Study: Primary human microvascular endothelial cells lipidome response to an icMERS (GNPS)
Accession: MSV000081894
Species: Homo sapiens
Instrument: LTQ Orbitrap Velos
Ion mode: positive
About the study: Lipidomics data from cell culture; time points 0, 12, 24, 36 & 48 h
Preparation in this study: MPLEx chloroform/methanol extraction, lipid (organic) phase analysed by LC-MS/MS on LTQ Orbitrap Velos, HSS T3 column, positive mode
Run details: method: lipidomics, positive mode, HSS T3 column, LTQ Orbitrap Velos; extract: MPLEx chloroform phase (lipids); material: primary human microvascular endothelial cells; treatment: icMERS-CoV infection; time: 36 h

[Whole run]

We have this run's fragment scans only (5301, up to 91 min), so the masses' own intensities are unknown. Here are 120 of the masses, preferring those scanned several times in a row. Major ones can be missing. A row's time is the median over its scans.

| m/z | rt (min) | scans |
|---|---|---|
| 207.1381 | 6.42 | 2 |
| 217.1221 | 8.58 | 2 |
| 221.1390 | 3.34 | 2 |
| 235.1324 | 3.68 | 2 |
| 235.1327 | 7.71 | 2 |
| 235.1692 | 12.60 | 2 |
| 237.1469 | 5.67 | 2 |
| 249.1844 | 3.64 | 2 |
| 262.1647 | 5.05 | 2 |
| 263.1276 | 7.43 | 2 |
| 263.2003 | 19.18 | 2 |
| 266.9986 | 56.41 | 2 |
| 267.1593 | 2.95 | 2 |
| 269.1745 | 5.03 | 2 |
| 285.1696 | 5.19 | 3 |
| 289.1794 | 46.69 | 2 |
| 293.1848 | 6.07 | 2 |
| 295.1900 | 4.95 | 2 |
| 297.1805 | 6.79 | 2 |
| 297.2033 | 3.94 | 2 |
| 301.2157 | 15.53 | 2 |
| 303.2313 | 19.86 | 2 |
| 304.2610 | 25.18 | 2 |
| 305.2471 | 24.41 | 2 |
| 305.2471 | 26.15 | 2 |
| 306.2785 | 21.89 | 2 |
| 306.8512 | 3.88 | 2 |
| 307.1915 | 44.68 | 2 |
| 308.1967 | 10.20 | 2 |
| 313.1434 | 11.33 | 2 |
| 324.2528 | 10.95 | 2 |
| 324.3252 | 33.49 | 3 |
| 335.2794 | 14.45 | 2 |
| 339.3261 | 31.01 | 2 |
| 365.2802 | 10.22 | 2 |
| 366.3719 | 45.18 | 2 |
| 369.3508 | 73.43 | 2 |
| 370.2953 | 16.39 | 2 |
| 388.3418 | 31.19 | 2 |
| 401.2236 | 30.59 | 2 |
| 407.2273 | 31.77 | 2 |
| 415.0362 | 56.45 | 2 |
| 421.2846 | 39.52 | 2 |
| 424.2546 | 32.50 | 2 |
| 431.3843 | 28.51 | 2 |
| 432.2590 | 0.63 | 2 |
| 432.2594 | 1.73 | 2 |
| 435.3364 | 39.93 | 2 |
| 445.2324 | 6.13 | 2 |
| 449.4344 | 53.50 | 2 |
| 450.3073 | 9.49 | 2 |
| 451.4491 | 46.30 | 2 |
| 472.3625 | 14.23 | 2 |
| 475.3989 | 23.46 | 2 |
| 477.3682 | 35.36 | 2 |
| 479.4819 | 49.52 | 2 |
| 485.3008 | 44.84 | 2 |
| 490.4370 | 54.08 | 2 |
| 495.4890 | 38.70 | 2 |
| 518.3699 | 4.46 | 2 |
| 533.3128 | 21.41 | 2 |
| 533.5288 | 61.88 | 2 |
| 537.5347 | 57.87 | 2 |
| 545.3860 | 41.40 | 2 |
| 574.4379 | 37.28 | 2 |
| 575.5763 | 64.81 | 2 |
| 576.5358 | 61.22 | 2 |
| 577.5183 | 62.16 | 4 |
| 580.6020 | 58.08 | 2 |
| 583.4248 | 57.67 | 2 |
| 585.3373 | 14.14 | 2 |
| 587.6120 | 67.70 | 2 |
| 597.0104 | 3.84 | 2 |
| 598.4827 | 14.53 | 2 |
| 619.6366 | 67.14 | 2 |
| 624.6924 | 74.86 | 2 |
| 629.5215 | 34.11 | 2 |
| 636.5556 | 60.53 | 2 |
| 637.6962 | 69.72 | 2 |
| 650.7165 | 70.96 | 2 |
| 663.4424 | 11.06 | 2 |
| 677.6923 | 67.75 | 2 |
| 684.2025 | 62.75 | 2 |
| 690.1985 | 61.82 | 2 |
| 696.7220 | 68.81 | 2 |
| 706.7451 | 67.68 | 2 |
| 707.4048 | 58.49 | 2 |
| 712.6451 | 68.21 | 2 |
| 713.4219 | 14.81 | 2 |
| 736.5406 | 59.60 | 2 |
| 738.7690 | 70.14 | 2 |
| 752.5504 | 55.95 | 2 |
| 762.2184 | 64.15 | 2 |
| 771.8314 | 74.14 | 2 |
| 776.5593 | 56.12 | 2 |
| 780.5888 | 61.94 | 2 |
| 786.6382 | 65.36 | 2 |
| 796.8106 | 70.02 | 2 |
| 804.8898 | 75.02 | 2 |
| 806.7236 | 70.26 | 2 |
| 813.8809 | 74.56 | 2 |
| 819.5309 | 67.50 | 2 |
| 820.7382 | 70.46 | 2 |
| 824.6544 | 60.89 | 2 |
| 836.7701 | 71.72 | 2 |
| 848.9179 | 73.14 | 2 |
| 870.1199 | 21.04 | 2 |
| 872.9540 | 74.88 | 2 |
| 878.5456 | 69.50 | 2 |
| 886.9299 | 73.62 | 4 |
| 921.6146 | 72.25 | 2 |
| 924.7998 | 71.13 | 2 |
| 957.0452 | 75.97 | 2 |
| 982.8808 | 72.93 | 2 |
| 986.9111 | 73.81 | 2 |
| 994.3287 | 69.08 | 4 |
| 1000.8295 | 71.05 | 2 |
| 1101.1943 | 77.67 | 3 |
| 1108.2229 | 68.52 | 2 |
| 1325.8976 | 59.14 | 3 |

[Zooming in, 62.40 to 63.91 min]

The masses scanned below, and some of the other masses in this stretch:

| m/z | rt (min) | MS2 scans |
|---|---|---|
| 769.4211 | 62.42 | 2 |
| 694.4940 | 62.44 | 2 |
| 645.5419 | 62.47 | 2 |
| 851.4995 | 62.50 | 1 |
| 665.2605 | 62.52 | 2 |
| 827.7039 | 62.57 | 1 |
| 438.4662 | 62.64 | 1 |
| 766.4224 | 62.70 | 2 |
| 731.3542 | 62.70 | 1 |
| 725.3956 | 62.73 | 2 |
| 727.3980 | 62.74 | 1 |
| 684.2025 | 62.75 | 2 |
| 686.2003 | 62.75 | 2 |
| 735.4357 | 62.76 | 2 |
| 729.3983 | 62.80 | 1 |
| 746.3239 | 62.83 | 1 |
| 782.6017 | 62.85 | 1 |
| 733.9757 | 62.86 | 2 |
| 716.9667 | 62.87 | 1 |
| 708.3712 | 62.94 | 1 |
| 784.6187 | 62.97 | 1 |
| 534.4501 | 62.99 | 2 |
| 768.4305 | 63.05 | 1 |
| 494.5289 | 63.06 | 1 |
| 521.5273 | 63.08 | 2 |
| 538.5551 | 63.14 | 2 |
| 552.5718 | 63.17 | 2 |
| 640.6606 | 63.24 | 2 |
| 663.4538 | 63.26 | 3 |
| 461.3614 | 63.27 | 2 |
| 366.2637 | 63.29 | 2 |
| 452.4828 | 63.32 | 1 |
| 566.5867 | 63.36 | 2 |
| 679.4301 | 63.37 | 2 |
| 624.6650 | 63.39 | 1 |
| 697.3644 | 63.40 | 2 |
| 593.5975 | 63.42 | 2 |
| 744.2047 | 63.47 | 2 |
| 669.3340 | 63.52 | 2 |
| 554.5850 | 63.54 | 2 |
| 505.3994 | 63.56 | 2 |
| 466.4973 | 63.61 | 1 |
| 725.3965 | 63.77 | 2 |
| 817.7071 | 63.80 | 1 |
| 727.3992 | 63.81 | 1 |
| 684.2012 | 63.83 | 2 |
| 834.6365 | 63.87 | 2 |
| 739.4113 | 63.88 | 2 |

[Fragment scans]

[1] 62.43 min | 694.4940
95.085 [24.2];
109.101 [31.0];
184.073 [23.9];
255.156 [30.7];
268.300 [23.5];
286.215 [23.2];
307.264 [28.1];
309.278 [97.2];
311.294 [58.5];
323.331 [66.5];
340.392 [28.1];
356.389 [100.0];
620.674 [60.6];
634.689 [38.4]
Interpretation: Fragments with one fitting formula: 109.101 C8H13+, 95.085 C7H11+. No formula scored well. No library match.

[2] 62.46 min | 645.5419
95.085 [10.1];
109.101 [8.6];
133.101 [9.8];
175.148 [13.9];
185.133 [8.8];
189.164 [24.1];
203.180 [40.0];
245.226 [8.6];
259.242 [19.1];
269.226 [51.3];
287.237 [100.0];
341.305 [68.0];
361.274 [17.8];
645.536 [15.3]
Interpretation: Ion C41H73O5+, likely [M+H]+ of C41H72O5; structure open. Class: Glycerolipids.
Peak formulas, by exact mass:
  361.274 C23H37O3+
  341.305 C21H41O3+
  287.237 C20H31O+
  269.226 C20H29+
  259.242 C19H31+
  245.226 C18H29+
  203.180 C15H23+
  189.164 C14H21+
  185.133 C14H17+
  175.148 C13H19+
  133.101 C10H13+
  109.101 C8H13+
  95.085 C7H11+

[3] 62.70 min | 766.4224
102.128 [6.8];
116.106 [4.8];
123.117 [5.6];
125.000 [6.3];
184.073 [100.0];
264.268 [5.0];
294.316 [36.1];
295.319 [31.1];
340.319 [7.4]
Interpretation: Fragments with one fitting formula: 123.117 C9H15+, 102.128 C6H16N+. No formula scored well. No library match.

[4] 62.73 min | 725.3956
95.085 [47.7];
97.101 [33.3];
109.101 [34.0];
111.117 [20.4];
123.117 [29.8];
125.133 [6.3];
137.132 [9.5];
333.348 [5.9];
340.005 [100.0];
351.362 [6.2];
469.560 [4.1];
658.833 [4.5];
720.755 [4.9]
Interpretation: Fragments with one fitting formula: 137.132 C10H17+, 125.133 C9H17+, 123.117 C9H15+, 111.117 C8H15+, 109.101 C8H13+, 97.101 C7H13+, 95.085 C7H11+. No formula scored well. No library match.

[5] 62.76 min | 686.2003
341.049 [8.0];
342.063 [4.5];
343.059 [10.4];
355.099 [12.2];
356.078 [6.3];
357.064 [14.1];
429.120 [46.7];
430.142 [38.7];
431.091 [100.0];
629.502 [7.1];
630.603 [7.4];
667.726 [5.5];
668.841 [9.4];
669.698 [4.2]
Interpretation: Likely siloxane background ion. This scan alone may not settle the call.

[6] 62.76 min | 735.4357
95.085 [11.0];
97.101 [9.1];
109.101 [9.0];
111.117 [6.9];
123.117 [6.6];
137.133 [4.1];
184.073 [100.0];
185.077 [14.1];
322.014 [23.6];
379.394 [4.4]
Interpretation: Fragments with one fitting formula: 123.117 C9H15+, 111.117 C8H15+, 109.101 C8H13+, 97.101 C7H13+, 95.085 C7H11+. Formula candidates: C46H59N2O6+ 0.13. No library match.

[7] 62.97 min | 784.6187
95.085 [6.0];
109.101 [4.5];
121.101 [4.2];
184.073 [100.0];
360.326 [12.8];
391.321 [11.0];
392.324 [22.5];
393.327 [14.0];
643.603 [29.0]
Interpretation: Composition C45H87NO7P+; not identified further. Class: Glycerophospholipids.
Peak formulas, by exact mass:
  643.603 C43H79O3+
  391.321 C25H43O3+
  360.326 C24H42NO+
  184.073 C5H15NO4P+
  121.101 C9H13+
  109.101 C8H13+
  95.085 C7H11+

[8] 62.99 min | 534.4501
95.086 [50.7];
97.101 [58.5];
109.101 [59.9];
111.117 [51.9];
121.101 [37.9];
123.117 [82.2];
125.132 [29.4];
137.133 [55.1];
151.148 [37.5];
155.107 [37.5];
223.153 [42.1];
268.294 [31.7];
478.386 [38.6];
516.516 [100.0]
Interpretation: Composition C33H60NO4+; not identified further.
Peak formulas, by exact mass:
  155.107 C9H15O2+
  151.148 C11H19+
  137.133 C10H17+
  125.132 C9H17+
  123.117 C9H15+
  121.101 C9H13+
  111.117 C8H15+
  109.101 C8H13+
  97.101 C7H13+
  95.086 C7H11+

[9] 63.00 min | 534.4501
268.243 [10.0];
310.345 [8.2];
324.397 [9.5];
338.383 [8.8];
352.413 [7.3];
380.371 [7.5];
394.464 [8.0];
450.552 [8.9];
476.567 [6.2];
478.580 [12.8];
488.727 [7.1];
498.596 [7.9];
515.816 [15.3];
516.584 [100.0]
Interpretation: Composition C33H60NO4+; not identified further. This scan alone may not settle the call.

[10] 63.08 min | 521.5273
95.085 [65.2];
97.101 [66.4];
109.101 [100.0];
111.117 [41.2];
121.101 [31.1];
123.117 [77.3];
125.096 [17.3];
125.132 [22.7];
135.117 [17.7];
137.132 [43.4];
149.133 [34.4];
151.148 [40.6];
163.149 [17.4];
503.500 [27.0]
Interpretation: Ion formula probably C35H69O2+. Another ion of the same compound would help confirm this.
Peak formulas, by exact mass:
  163.149 C12H19+
  151.148 C11H19+
  149.133 C11H17+
  137.132 C10H17+
  135.117 C10H15+
  125.132 C9H17+
  125.096 C8H13O+
  123.117 C9H15+
  121.101 C9H13+
  111.117 C8H15+
  109.101 C8H13+
  97.101 C7H13+
  95.085 C7H11+

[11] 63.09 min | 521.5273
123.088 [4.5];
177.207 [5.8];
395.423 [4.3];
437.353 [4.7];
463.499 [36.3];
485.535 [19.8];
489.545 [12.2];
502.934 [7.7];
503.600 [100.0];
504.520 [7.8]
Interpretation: Ion formula probably C35H69O2+. Another ion of the same compound would help confirm this. Much of the strong signal is not assigned to this ion.

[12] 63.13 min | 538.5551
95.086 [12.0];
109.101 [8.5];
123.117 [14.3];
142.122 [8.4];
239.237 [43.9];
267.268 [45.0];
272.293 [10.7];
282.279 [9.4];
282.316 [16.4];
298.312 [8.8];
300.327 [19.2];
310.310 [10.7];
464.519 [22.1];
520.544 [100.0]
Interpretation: Ion C35H72NO2+, likely [M+H]+ of C35H71NO2; structure open.
Candidates for C35H71NO2 [M+H]+, with the chance of each:
  0.14 2-(heptadecylamino)octadec-4-ene-1,3-diol, CCCCCCCCCCCCCC=CC(O)C(CO)NCCCCCCCCCCCCCCCCC
  0.86 something else
Peak formulas, by exact mass:
  520.544 C35H70NO+ (H2O lost)
  464.519 C32H66N+ (C3H6O2 lost)
  310.310 C20H40NO+
  300.327 C19H42NO+
  282.316 C19H40N+
  282.279 C18H36NO+
  267.268 C18H35O+
  239.237 C16H31O+
  142.122 C8H16NO+
  123.117 C9H15+
  109.101 C8H13+
  95.086 C7H11+

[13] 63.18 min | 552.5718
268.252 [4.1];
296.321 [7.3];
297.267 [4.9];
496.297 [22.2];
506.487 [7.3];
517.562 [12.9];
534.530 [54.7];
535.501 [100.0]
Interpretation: Ion formula probably C36H74NO2+. This scan alone may not settle the call. Much of the strong signal is not assigned to this ion.

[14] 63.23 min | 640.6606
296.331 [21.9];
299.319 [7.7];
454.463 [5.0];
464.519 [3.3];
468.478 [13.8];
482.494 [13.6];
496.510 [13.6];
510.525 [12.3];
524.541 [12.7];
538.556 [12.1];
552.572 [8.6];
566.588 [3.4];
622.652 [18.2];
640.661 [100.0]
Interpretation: Ion C41H86NO3+; neutral C41H85NO3, RDBE 0; structure open.
Peak formulas, by exact mass:
  640.661 precursor
  622.652 C41H84NO2+ (H2O lost)
  566.588 C37H76NO2+ (C4H10O lost)
  552.572 C36H74NO2+ (C5H12O lost)
  538.556 C35H72NO2+
  524.541 C34H70NO2+
  510.525 C33H68NO2+
  496.510 C32H66NO2+
  482.494 C31H64NO2+
  468.478 C30H62NO2+
  464.519 C32H66N+
  454.463 C29H60NO2+
  296.331 C20H42N+

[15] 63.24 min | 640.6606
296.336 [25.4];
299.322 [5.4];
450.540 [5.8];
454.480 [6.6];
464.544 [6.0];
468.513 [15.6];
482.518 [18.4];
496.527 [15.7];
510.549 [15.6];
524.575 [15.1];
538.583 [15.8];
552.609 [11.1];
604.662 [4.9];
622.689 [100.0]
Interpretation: Likely inorganic or metal-containing ion.

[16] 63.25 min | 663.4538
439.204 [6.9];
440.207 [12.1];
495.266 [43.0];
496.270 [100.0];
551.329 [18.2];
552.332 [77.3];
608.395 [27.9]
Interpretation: [M+H]+ of C42H63O4P; best candidate, uncertain: Tris(2,4-di-tert-butylphenyl)phosphate, CC(C)(C)c1ccc(OP(=O)(Oc2ccc(C(C)(C)C)cc2C(C)(C)C)Oc2ccc(C(C)(C)C)cc2C(C)(C)C)c(C(C)(C)C)c1.

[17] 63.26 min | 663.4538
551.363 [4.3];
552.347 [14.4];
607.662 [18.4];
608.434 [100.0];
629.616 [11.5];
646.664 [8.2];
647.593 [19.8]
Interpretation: Likely Tris(2,4-di-tert-butylphenyl)phosphate, CC(C)(C)c1ccc(OP(=O)(Oc2ccc(C(C)(C)C)cc2C(C)(C)C)Oc2ccc(C(C)(C)C)cc2C(C)(C)C)c(C(C)(C)C)c1 (C42H63O4P, [M+H]+). Class: Organic phosphoric acids and derivatives. This scan alone may not settle the call.
Candidates for C42H63O4P [M+H]+, with the chance of each:
  0.77 Tris(2,4-di-tert-butylphenyl)phosphate, CC(C)(C)c1ccc(OP(=O)(Oc2ccc(C(C)(C)C)cc2C(C)(C)C)Oc2ccc(C(C)(C)C)cc2C(C)(C)C)c(C(C)(C)C)c1
  0.23 something else
Peak formulas, by exact mass:
  608.434 C39H61O3P+•
  551.363 C35H52O3P+

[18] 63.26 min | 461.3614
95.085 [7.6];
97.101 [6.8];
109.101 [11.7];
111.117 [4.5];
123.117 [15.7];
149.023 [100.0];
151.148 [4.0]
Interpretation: Ion C29H49O4+, likely [M+H]+ of C29H48O4; structure open.
Candidates for C29H48O4 [M+H]+, with the chance of each:
  0.19 1-O-decyl 2-O-undecyl benzene-1,2-dicarboxylate, CCCCCCCCCCCOC(=O)c1ccccc1C(=O)OCCCCCCCCCC
  0.07 2-henicosoxycarbonylbenzoic acid, CCCCCCCCCCCCCCCCCCCCCOC(=O)c1ccccc1C(=O)O
  0.03 1-O-decyl 2-O-(9-methyldecyl) benzene-1,2-dicarboxylate, CCCCCCCCCCOC(=O)c1ccccc1C(=O)OCCCCCCCCC(C)C
  0.71 something else
Peak formulas, by exact mass:
  151.148 C11H19+
  149.023 C8H5O3+
  123.117 C9H15+
  111.117 C8H15+
  109.101 C8H13+
  97.101 C7H13+
  95.085 C7H11+

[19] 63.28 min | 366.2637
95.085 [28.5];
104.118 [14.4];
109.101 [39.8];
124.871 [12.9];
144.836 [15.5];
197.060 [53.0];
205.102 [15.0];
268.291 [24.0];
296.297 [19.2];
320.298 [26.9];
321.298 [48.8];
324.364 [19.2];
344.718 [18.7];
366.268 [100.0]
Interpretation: Ion formula probably C21H36NO4+.

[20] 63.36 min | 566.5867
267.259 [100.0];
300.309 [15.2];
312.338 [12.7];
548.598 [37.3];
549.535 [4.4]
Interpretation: Ion formula probably C37H76NO2+. Much of the strong signal is not assigned to this ion.

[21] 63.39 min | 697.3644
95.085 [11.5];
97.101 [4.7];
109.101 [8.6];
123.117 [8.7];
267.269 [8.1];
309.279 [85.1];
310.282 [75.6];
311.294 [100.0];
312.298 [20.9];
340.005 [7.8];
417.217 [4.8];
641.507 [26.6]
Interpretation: Fragments with one fitting formula: 123.117 C9H15+, 109.101 C8H13+, 95.085 C7H11+. No formula scored well. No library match.

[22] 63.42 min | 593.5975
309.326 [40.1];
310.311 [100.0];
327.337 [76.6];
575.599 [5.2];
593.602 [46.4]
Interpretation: [M+H]+ of C38H76N2O2; probably CCCCCCCCCCCCCCCCCC(=O)NCCNC(=O)CCCCCCCCCCCCCCCCC or a near isomer. Class: Fatty Acyls.
Peak formulas, by exact mass:
  593.602 precursor
  327.337 C20H43N2O+
  310.311 C20H40NO+
  309.326 C20H41N2+

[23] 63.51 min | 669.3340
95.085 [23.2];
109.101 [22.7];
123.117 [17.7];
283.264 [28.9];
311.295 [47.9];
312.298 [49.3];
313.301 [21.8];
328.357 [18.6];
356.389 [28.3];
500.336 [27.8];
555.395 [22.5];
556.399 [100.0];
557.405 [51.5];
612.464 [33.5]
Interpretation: Fragments with one fitting formula: 123.117 C9H15+, 109.101 C8H13+, 95.085 C7H11+. No formula scored well. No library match.

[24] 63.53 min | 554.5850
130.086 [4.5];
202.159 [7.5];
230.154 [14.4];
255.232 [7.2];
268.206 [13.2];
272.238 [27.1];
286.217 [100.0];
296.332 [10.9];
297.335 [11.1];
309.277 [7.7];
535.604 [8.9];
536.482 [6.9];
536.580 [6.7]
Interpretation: Ion formula probably C36H76NO2+. This scan alone may not settle the call.

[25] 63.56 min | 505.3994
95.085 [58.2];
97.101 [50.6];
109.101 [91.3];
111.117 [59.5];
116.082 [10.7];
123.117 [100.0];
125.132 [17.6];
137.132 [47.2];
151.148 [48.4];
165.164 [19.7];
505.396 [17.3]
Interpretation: Fragments with one fitting formula: 165.164 C12H21+, 151.148 C11H19+, 137.132 C10H17+, 125.132 C9H17+, 123.117 C9H15+, 116.082 C4H10N3O+, 111.117 C8H15+, 109.101 C8H13+, 97.101 C7H13+, 95.085 C7H11+. No formula scored well. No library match.

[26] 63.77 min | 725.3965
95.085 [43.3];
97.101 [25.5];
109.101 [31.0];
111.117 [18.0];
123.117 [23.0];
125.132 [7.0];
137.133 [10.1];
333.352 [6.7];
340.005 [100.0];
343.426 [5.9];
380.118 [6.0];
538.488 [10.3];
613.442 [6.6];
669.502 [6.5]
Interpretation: Fragments with one fitting formula: 137.133 C10H17+, 125.132 C9H17+, 123.117 C9H15+, 111.117 C8H15+, 109.101 C8H13+, 97.101 C7H13+, 95.085 C7H11+. No formula scored well. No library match.

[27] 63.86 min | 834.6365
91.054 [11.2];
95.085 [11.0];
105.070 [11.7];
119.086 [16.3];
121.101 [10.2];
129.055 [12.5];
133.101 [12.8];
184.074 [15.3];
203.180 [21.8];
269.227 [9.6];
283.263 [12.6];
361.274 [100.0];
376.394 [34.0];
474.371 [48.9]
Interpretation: Composition C49H89NO7P+; not identified further. Class: Glycerophospholipids.
Peak formulas, by exact mass:
  474.371 C26H53NO4P+
  376.394 C26H50N+
  361.274 C23H37O3+
  283.263 C18H35O2+
  269.227 C20H29+
  203.180 C15H23+
  184.074 C5H15NO4P+
  133.101 C10H13+
  129.055 C6H9O3+
  121.101 C9H13+
  119.086 C9H11+
  105.070 C8H9+
  95.085 C7H11+
  91.054 C7H7+

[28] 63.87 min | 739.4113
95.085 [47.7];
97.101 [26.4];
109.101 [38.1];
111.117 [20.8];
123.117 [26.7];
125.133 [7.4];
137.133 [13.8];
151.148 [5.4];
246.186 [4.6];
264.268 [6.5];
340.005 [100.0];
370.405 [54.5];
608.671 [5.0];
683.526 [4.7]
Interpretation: Fragments with one fitting formula: 151.148 C11H19+, 137.133 C10H17+, 125.133 C9H17+, 123.117 C9H15+, 111.117 C8H15+, 109.101 C8H13+, 97.101 C7H13+, 95.085 C7H11+. No formula scored well. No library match.

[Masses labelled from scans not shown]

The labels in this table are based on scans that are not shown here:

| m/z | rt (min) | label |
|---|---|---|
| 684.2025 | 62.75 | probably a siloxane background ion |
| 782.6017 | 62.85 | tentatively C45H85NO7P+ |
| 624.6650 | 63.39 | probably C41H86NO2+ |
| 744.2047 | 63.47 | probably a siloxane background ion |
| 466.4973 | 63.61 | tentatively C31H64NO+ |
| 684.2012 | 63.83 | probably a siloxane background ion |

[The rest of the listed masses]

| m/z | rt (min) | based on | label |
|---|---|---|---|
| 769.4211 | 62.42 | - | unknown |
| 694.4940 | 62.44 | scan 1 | unknown |
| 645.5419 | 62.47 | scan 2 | probably C41H72O5 [M+H]+ |
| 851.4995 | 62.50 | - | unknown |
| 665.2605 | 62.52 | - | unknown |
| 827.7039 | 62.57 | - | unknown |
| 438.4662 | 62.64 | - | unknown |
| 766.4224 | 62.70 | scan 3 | unknown |
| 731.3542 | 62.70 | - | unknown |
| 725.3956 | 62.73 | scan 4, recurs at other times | unknown (perhaps background, or a peak's tail) |
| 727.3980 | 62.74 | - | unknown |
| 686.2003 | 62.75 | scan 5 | probably a siloxane background ion |
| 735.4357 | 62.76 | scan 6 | unknown |
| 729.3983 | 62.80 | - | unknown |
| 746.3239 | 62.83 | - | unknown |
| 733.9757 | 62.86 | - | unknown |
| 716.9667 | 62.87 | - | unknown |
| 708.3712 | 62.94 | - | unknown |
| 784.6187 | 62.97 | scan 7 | C45H87NO7P+ |
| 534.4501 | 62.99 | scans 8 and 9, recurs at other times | C33H60NO4+ (perhaps background, or a peak's tail) |
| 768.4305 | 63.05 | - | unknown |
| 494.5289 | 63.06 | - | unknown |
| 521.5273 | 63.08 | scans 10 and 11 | tentatively C35H69O2+ |
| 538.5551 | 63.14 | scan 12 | probably C35H71NO2 [M+H]+ |
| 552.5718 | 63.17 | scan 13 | tentatively C36H74NO2+ (the spectrum may be mixed) |
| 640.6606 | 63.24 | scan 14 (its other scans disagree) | C41H86NO3+ |
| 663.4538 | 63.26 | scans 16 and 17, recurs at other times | likely Tris(2,4-di-tert-butylphenyl)phosphate, C42H63O4P [M+H]+, usually a lab contaminant (perhaps background, or a peak's tail) |
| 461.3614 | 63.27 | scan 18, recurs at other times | probably C29H48O4 [M+H]+ (perhaps background, or a peak's tail) |
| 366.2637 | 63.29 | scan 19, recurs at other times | tentatively C21H36NO4+ (perhaps background, or a peak's tail) |
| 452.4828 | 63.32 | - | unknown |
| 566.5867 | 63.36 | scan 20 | tentatively C37H76NO2+ (the spectrum may be mixed) |
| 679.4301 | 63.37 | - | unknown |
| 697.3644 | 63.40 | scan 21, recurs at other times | unknown (perhaps background, or a peak's tail) |
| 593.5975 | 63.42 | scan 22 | likely CCCCCCCCCCCCCCCCCC(=O)NCCNC(=O)CCCCCCCCCCCCCCCCC or an isomer, C38H76N2O2 [M+H]+, usually a lab contaminant |
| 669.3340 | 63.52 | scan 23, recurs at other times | unknown (perhaps background, or a peak's tail) |
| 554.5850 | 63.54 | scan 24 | tentatively C36H76NO2+ |
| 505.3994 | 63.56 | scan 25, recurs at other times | unknown (perhaps background, or a peak's tail) |
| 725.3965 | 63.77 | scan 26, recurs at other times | unknown (perhaps background, or a peak's tail) |
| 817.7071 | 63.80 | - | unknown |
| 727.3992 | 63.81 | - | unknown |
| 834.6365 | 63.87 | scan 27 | C49H89NO7P+ |
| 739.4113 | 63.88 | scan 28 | unknown |